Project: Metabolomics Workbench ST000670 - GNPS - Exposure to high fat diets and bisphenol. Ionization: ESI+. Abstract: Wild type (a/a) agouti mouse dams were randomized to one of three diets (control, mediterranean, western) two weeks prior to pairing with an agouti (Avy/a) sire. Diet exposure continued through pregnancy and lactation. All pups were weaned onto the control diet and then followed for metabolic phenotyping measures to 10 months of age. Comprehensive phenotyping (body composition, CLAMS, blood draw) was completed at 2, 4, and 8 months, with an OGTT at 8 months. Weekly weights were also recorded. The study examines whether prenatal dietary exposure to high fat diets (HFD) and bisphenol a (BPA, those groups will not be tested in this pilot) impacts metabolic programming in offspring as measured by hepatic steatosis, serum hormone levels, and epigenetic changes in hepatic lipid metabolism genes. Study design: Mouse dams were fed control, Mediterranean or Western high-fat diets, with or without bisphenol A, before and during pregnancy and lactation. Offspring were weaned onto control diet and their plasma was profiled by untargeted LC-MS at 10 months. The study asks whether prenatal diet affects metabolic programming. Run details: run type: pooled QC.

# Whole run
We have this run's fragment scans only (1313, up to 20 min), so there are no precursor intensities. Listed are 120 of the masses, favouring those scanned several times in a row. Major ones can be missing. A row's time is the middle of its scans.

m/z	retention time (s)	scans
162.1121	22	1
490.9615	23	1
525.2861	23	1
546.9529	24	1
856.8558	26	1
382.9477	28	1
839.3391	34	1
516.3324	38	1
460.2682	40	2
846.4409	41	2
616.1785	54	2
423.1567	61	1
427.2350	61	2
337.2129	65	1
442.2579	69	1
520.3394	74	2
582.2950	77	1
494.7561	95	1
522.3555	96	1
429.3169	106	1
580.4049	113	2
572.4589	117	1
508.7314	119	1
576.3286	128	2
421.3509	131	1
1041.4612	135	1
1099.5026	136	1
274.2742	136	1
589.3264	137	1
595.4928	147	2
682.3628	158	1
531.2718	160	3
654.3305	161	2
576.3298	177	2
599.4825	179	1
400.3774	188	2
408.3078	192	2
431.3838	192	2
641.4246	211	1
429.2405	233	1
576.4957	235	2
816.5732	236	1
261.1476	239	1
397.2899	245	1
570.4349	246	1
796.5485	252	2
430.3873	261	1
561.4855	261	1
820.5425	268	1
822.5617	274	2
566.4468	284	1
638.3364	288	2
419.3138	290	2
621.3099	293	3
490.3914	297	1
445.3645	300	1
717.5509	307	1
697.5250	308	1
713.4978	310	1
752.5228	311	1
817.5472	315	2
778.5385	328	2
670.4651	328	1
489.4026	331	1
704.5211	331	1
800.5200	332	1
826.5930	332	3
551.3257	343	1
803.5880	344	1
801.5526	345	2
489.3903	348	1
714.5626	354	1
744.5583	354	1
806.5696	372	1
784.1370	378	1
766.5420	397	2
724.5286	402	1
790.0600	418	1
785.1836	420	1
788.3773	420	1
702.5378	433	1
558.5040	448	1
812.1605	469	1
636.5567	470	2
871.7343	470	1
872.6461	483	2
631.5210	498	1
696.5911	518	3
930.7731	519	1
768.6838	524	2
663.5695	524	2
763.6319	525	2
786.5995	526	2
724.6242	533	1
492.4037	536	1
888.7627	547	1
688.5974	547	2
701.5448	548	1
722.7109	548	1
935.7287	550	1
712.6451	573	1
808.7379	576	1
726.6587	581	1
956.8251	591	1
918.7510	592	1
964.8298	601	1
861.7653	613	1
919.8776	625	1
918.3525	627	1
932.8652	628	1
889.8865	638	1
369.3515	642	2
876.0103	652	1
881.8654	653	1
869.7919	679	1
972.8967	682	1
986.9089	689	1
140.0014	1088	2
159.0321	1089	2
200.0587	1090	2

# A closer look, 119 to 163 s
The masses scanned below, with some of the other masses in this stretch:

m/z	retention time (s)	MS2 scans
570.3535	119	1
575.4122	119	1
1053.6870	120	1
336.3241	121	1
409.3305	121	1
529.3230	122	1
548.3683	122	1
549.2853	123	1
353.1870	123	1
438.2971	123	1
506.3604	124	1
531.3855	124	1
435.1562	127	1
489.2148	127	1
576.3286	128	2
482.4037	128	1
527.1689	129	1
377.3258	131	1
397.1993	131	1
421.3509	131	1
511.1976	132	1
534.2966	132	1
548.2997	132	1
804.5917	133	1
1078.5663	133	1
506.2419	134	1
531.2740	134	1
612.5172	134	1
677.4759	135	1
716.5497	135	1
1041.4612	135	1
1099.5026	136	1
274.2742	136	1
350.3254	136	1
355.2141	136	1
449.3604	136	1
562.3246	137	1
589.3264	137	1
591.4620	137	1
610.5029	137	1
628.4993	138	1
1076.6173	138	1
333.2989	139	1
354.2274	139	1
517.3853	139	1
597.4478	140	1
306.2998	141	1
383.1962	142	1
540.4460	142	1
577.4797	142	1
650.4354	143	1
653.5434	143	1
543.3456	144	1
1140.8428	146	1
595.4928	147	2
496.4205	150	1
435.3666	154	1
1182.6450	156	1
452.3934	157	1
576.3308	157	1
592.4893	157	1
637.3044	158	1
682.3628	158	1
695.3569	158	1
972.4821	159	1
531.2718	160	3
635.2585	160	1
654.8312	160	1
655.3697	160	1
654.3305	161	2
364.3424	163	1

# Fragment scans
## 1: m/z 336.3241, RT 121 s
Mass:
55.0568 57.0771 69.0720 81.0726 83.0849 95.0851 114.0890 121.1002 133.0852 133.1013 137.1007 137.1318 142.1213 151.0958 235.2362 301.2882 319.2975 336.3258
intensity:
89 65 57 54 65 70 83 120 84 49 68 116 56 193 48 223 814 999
Tentative composition C22H42NO+. This spectrum alone may not be enough to confirm it. Confidence 0.54.
Peak formulas, by exact mass: 83.0849 C6H11+; 95.0851 C7H11+; 121.1002 C9H13+; 133.1013 C10H13+; 137.1318 C10H17+; 301.2882 C22H37+ (loss of H2O + NH3); 319.2975 C22H39O+ (loss of NH3); 336.3258 C22H42NO+ precursor

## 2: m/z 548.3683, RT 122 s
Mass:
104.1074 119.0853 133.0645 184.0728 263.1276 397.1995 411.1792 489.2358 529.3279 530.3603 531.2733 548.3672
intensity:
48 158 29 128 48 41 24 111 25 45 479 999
The ion is C28H55NO7P+.

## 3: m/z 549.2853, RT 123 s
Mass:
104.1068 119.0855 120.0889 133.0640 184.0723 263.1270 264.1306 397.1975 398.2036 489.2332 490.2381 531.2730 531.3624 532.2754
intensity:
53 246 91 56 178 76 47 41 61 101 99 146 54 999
By mass alone: 119.0855 C9H11+, 104.1068 C5H14NO+. No formula scored well. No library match.

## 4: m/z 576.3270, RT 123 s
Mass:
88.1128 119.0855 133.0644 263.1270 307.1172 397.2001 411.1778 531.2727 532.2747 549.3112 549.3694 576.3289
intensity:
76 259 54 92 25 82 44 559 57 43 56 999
Mass differences fit C2H7N to 531.2727. By mass alone: 119.0855 C9H11+, 88.1128 C5H14N+. Candidate ion formulas, none certain: C28H51NO9P+ 0.15. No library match.

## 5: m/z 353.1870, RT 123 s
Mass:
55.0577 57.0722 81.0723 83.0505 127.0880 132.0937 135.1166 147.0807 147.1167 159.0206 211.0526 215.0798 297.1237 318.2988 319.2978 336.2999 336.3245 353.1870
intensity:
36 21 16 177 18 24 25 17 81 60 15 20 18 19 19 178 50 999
Mass differences fit C4H8 to 297.1237. By mass alone: 147.1167 C11H15+, 135.1166 C10H15+. No formula scored well. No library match.

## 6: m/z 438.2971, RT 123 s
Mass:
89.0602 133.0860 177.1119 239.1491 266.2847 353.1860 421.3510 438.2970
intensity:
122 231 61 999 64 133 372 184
Tentative composition C21H45NO6P+.

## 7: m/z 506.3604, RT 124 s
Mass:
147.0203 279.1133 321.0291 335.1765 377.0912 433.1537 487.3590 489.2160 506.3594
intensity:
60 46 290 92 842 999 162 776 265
Tentative composition C26H53NO6P+. Some main peaks are unassigned, so the spectrum may be mixed.

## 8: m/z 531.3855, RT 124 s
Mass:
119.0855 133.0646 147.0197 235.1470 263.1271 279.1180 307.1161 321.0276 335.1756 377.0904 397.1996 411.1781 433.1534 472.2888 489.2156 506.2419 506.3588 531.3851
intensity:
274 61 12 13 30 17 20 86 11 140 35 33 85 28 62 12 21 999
Tentative composition C27H56NaO8+. This ion alone may not settle the call.

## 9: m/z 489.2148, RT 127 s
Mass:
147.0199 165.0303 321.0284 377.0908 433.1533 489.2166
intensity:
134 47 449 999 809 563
Tentative composition C23H39O7P2+. This ion alone may not settle the call. Confidence 0.61.
Peak formulas, by exact mass: 147.0199 C5H8O3P+; 165.0303 C5H10O4P+; 321.0284 C11H15O7P2+; 377.0908 C15H23O7P2+; 433.1533 C19H31O7P2+ (loss of C4H8); 489.2166 C23H39O7P2+ precursor

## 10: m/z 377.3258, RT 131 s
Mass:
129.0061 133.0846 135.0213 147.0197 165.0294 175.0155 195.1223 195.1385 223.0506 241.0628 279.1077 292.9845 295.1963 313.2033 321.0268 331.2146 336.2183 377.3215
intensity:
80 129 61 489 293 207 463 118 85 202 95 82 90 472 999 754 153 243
Ion C21H45O5+, likely [M+H]+ of C21H44O5; structure open.

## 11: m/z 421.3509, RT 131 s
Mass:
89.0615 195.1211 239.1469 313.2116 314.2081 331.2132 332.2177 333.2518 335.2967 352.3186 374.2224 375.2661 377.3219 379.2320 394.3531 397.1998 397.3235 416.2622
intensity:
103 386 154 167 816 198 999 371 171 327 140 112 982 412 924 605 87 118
Tentative composition C23H49O6+. A better scan would help confirm this. Some main peaks are unassigned, so the spectrum may be mixed.

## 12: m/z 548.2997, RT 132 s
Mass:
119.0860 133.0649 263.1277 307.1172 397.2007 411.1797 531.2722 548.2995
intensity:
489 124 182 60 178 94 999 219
Ion C33H42NO6+, likely [M+NH4]+ of C33H38O6; structure open. Confidence 0.90.
Peak formulas, by exact mass: 119.0860 C9H11+; 133.0649 C9H9O+; 263.1277 C15H19O4+; 307.1172 C16H19O6+; 397.2007 C24H29O5+; 411.1797 C24H27O6+; 531.2722 C33H39O6+ (loss of NH3); 548.2995 C33H42NO6+ precursor

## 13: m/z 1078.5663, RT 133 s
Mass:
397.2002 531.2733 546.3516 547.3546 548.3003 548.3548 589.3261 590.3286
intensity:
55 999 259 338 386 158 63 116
Comes out with scan 12, and the two masses fit one molecule, C33H38O6, as [M+NH4]+ there and [2M+NH4]+ here. The ion is then C66H80NO12+.

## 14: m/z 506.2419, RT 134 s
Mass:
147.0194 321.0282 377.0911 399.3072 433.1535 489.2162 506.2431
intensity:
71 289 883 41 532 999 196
Ion C23H42NO7P2+, likely [M+NH4]+ of C23H38O7P2; structure open. Confidence 0.81.
Ranked candidates for C23H38O7P2 [M+NH4]+: CC(C)(C)c1cc(C(C)(C)C)c(OP2OCC3(CO2)COP(=O)(O)OC3)c(C(C)(C)C)c1 (in silico): 0.18; other: 0.82
Peak formulas, by exact mass: 321.0282 C11H15O7P2+; 377.0911 C15H23O7P2+; 433.1535 C19H31O7P2+ (loss of C4H11N); 489.2162 C23H39O7P2+ (loss of NH3); 506.2431 C23H42NO7P2+ precursor

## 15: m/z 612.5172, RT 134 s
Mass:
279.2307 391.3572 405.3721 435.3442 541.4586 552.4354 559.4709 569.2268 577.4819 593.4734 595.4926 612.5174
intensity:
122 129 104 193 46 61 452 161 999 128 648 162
Ion C36H70NO6+, likely [M+NH4]+ of C36H66O6; structure open. Confidence 0.86.
Peak formulas, by exact mass: 279.2307 C18H31O2+; 391.3572 C26H47O2+; 405.3721 C27H49O2+; 541.4586 C36H61O3+; 559.4709 C36H63O4+ (loss of 2 H2O + NH3); 577.4819 C36H65O5+ (loss of H2O + NH3); 595.4926 C36H67O6+ (loss of NH3); 612.5174 C36H70NO6+ precursor

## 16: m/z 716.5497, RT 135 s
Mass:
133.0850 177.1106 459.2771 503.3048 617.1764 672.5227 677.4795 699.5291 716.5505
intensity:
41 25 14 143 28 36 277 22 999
Ion C36H78NO12+, likely [M+NH4]+ of C36H74O12; structure open.

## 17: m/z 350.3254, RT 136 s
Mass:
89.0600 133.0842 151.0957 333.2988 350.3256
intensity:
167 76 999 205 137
[M+NH4]+ of C19H40O4; a weak lead is 2-[2-(2-tridecoxyethoxy)ethoxy]ethanol, CCCCCCCCCCCCCOCCOCCOCCO or something close to it. Confidence 0.51.
Peak formulas, by exact mass: 151.0957 C6H15O4+; 333.2988 C19H41O4+ (loss of NH3); 350.3256 C19H44NO4+ precursor

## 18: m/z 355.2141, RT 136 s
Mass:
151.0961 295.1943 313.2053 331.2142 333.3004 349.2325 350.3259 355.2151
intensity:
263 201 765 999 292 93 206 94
Mass differences fit C2H2O to 313.2053, C2H4O2 to 295.1943. No formula scored well. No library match.

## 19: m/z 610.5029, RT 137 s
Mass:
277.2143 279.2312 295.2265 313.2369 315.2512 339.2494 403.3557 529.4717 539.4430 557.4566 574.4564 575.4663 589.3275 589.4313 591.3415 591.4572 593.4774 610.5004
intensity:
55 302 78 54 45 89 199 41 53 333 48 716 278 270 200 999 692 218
Ion C36H68NO6+, likely [M+NH4]+ of C36H64O6; structure open. Confidence 0.91.
Peak formulas, by exact mass: 279.2312 C18H31O2+; 295.2265 C18H31O3+; 313.2369 C18H33O4+; 315.2512 C18H35O4+; 403.3557 C27H47O2+; 539.4430 C36H59O3+; 557.4566 C36H61O4+ (loss of 2 H2O + NH3); 575.4663 C36H63O5+ (loss of H2O + NH3); 593.4774 C36H65O6+ (loss of NH3); 610.5004 C36H68NO6+ precursor

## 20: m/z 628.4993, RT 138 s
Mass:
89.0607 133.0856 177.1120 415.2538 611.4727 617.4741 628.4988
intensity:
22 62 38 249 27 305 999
Ion C32H70NO10+, likely [M+NH4]+ of C32H66O10; structure open. Confidence 0.80.
Ranked candidates for C32H66O10 [M+NH4]+: CCCCCCCCCCCCCCOCCOCCOCCOCCOCCOCCOCCOCCOCCO: 0.45; CCCCCCCCCCCCC(C)OCCOCCOCCOCCOCCOCCOCCOCCOCCO (in silico): 0.03; other: 0.52
Peak formulas, by exact mass: 89.0607 C4H9O2+; 133.0856 C6H13O3+; 177.1120 C8H17O4+; 415.2538 C18H39O10+; 611.4727 C32H67O10+ (loss of NH3)

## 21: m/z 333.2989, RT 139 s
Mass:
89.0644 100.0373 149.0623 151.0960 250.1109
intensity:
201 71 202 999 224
Appears at about the same time as scan 17, and the two masses fit one molecule, C19H40O4, as [M+NH4]+ there and [M+H]+ here. So this ion is probably C19H41O4+.
Ranked candidates for C19H40O4 [M+H]+: 2-[2-(2-tridecoxyethoxy)ethoxy]ethanol, CCCCCCCCCCCCCOCCOCCOCCO: 0.46; 2-[2-[2-(11-methyldodecoxy)ethoxy]ethoxy]ethanol, CC(C)CCCCCCCCCCOCCOCCOCCO: 0.04; other: 0.50
Peak formulas, by exact mass: 151.0960 C6H15O4+

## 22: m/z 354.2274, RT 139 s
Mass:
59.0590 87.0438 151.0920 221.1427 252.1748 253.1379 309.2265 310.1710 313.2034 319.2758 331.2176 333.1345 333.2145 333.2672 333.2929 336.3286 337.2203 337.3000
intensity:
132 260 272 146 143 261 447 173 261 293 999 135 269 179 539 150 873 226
By mass alone: 87.0438 C4H7O2+. No formula scored well. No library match.

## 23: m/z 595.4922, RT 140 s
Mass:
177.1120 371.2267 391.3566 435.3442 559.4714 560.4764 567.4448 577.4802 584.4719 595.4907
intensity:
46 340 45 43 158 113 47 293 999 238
Mass differences fit H2O to 577.4802, 2 H2O to 559.4714. No formula scored well. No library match.

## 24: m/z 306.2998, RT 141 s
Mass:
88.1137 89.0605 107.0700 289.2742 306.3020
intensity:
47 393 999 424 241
Ion C17H40NO3+, likely [M+NH4]+ of C17H36O3; structure open. Confidence 0.95.
Ranked candidates for C17H36O3 [M+NH4]+: 2-(2-tridecoxyethoxy)ethanol, CCCCCCCCCCCCCOCCOCCO: 0.44; 2-[2-(11-methyldodecoxy)ethoxy]ethanol, CC(C)CCCCCCCCCCOCCOCCO: 0.03; other: 0.53
Peak formulas, by exact mass: 107.0700 C4H11O3+; 289.2742 C17H37O3+ (loss of NH3); 306.3020 C17H40NO3+ precursor

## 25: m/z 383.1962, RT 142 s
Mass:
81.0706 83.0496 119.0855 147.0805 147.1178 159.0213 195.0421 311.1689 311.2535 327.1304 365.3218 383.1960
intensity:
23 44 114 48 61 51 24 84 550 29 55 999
Tentative composition C22H27N2O4+.

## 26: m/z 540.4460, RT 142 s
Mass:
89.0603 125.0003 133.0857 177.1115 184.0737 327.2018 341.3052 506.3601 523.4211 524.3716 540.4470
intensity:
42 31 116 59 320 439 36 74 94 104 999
Mass differences fit NH3 to 523.4211. By mass alone: 89.0603 C4H9O2+. No formula scored well. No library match.

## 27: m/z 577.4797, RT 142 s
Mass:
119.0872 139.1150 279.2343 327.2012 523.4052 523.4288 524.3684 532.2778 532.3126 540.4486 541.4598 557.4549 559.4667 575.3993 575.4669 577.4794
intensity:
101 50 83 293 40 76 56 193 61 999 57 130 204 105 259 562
Candidate ion formulas, none certain: C31H65N2O7+ 0.34. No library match.

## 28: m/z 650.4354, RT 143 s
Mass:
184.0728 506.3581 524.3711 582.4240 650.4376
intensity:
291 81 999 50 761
Probably PC 25:1;O, C33H64NO9P, as [M+H]+. Confidence 0.85.
Peak formulas, by exact mass: 184.0728 C5H15NO4P+; 506.3581 C26H53NO6P+; 524.3711 C26H55NO7P+; 650.4376 C33H65NO9P+ precursor

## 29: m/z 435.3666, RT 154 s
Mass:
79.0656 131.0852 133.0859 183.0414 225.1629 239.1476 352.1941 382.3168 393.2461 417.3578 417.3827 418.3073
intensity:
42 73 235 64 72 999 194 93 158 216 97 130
Tentative composition C24H51O6+. Confidence 0.56.
Ranked candidates for C24H50O6 [M+H]+: CCCCCCCCCCCCCCOCCOCCOCCOCCOCCO: 0.29; other: 0.71
Peak formulas, by exact mass: 131.0852 C10H11+; 239.1476 C10H23O6+; 417.3578 C24H49O5+ (loss of H2O)

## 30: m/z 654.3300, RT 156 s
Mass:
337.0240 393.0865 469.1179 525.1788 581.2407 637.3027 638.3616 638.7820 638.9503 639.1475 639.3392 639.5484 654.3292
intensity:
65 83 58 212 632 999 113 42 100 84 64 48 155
Tentatively CC(C)(C)c1ccc(OP2(=O)OCC3(CO2)COP(=O)(Oc2ccc(C(C)(C)C)cc2C(C)(C)C)OC3)c(C(C)(C)C)c1 (C33H50O8P2, [M+NH4]+). Confidence 0.62.
Ranked candidates for C33H50O8P2 [M+NH4]+: CC(C)(C)c1ccc(OP2(=O)OCC3(CO2)COP(=O)(Oc2ccc(C(C)(C)C)cc2C(C)(C)C)OC3)c(C(C)(C)C)c1: 0.62; other: 0.38
Peak formulas, by exact mass: 393.0865 C15H23O8P2+; 469.1179 C21H27O8P2+; 525.1788 C25H35O8P2+; 581.2407 C29H43O8P2+ (loss of C4H11N); 637.3027 C33H51O8P2+ (loss of NH3); 654.3292 C33H54NO8P2+ precursor

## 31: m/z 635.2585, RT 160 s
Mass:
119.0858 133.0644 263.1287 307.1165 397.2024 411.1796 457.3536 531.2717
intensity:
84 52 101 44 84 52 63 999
By mass alone: 119.0858 C9H11+. Candidate ion formulas, none certain: C37H40NaO8+ 0.20. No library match.

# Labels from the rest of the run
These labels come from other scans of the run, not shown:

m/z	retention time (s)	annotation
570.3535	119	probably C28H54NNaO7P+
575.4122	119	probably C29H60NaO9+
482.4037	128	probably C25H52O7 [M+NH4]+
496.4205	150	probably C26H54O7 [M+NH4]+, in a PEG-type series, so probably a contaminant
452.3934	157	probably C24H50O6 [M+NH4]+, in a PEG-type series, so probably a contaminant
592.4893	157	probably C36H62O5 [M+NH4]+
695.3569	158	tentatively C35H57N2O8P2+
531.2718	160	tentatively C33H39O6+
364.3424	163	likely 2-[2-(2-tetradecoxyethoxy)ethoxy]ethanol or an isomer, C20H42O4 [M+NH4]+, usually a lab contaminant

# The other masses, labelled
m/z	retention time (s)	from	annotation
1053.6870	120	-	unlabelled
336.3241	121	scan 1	tentatively C22H42NO+
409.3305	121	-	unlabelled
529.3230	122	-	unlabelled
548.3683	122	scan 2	probably C28H55NO7P+
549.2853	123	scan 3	unlabelled
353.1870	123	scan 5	unlabelled
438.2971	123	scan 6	tentatively C21H45NO6P+
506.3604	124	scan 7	tentatively C26H53NO6P+ (the spectrum may be mixed)
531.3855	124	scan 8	tentatively C27H56NaO8+
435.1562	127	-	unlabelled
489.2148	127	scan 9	tentatively C23H39O7P2+
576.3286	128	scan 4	unlabelled
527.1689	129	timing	probably [M+K]+ of the molecule that gives 506.2419 (C23H38O7P2)
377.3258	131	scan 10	probably C21H44O5 [M+H]+
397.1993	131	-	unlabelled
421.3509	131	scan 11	tentatively C23H49O6+ (the spectrum may be mixed)
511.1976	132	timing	probably [M+Na]+ of the molecule that gives 506.2419 (C23H38O7P2)
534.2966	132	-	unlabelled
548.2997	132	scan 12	probably C33H38O6 [M+NH4]+
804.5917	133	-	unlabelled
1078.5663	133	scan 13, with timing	probably [2M+NH4]+ of the molecule that gives 548.2997 (C33H38O6)
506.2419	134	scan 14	probably C23H38O7P2 [M+NH4]+
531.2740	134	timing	probably [M+H]+ of the molecule that gives 548.2997 (C33H38O6)
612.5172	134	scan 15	probably C36H66O6 [M+NH4]+
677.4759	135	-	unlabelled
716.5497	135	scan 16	probably C36H74O12 [M+NH4]+
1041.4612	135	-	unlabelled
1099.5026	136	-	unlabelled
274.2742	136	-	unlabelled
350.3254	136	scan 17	tentatively 2-[2-(2-tridecoxyethoxy)ethoxy]ethanol or an isomer, C19H40O4 [M+NH4]+, usually a lab contaminant
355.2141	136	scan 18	unlabelled
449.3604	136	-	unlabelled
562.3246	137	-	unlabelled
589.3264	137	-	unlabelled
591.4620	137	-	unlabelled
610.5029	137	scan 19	probably C36H64O6 [M+NH4]+
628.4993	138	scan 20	probably C32H66O10 [M+NH4]+
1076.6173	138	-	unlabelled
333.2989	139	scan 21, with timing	probably [M+H]+ of the molecule that gives 350.3254 (tentatively 2-[2-(2-tridecoxyethoxy)ethoxy]ethanol or an isomer), usually a lab contaminant
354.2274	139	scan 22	unlabelled
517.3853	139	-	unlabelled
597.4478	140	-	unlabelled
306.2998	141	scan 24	probably C17H36O3 [M+NH4]+
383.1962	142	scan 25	tentatively C22H27N2O4+
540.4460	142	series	probably a PEG-type polymer or detergent, one of a series 44.026 Da apart in neutral mass
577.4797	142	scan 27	unlabelled
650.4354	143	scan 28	likely PC 25:1;O, C33H64NO9P [M+H]+
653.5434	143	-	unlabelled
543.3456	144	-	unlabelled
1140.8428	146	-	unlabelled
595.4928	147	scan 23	unlabelled
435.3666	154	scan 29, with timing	probably [M+H]+ of the molecule that gives 452.3934 (C24H50O6), in a PEG-type series, so probably a contaminant
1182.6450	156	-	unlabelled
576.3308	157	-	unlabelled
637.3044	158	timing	probably [M+H]+ of the molecule that gives 654.3305 (C33H50O8P2), usually a lab contaminant
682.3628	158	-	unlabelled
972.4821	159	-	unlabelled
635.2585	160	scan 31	unlabelled
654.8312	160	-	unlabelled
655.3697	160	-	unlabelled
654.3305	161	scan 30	tentatively CC(C)(C)c1ccc(OP2(=O)OCC3(CO2)COP(=O)(Oc2ccc(C(C)(C)C)cc2C(C)(C)C)OC3)c(C(C)(C)C)c1, C33H50O8P2 [M+NH4]+, usually a lab contaminant

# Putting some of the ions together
- At 132 s, 3 masses probably come from one molecule, C33H38O6: 548.2997 [M+NH4]+, 531.2740 [M+H]+ and 1078.5663 [2M+NH4]+.
- At 134 s, 3 masses probably come from one molecule, C23H38O7P2: 506.2419 [M+NH4]+, 511.1976 [M+Na]+ and 527.1689 [M+K]+.
- At 136 s, 2 masses probably come from one molecule, tentatively 2-[2-(2-tridecoxyethoxy)ethoxy]ethanol or an isomer (C19H40O4), usually a lab contaminant: 350.3254 [M+NH4]+ and 333.2989 [M+H]+.
- At 157 s, 2 masses probably come from one molecule, C24H50O6, in a PEG-type series, so probably a contaminant: 452.3934 [M+NH4]+ and 435.3666 [M+H]+.
- At 161 s, 2 masses probably come from one molecule, tentatively CC(C)(C)c1ccc(OP2(=O)OCC3(CO2)COP(=O)(Oc2ccc(C(C)(C)C)cc2C(C)(C)C)OC3)c(C(C)(C)C)c1 (C33H50O8P2), usually a lab contaminant: 654.3305 [M+NH4]+ and 637.3044 [M+H]+.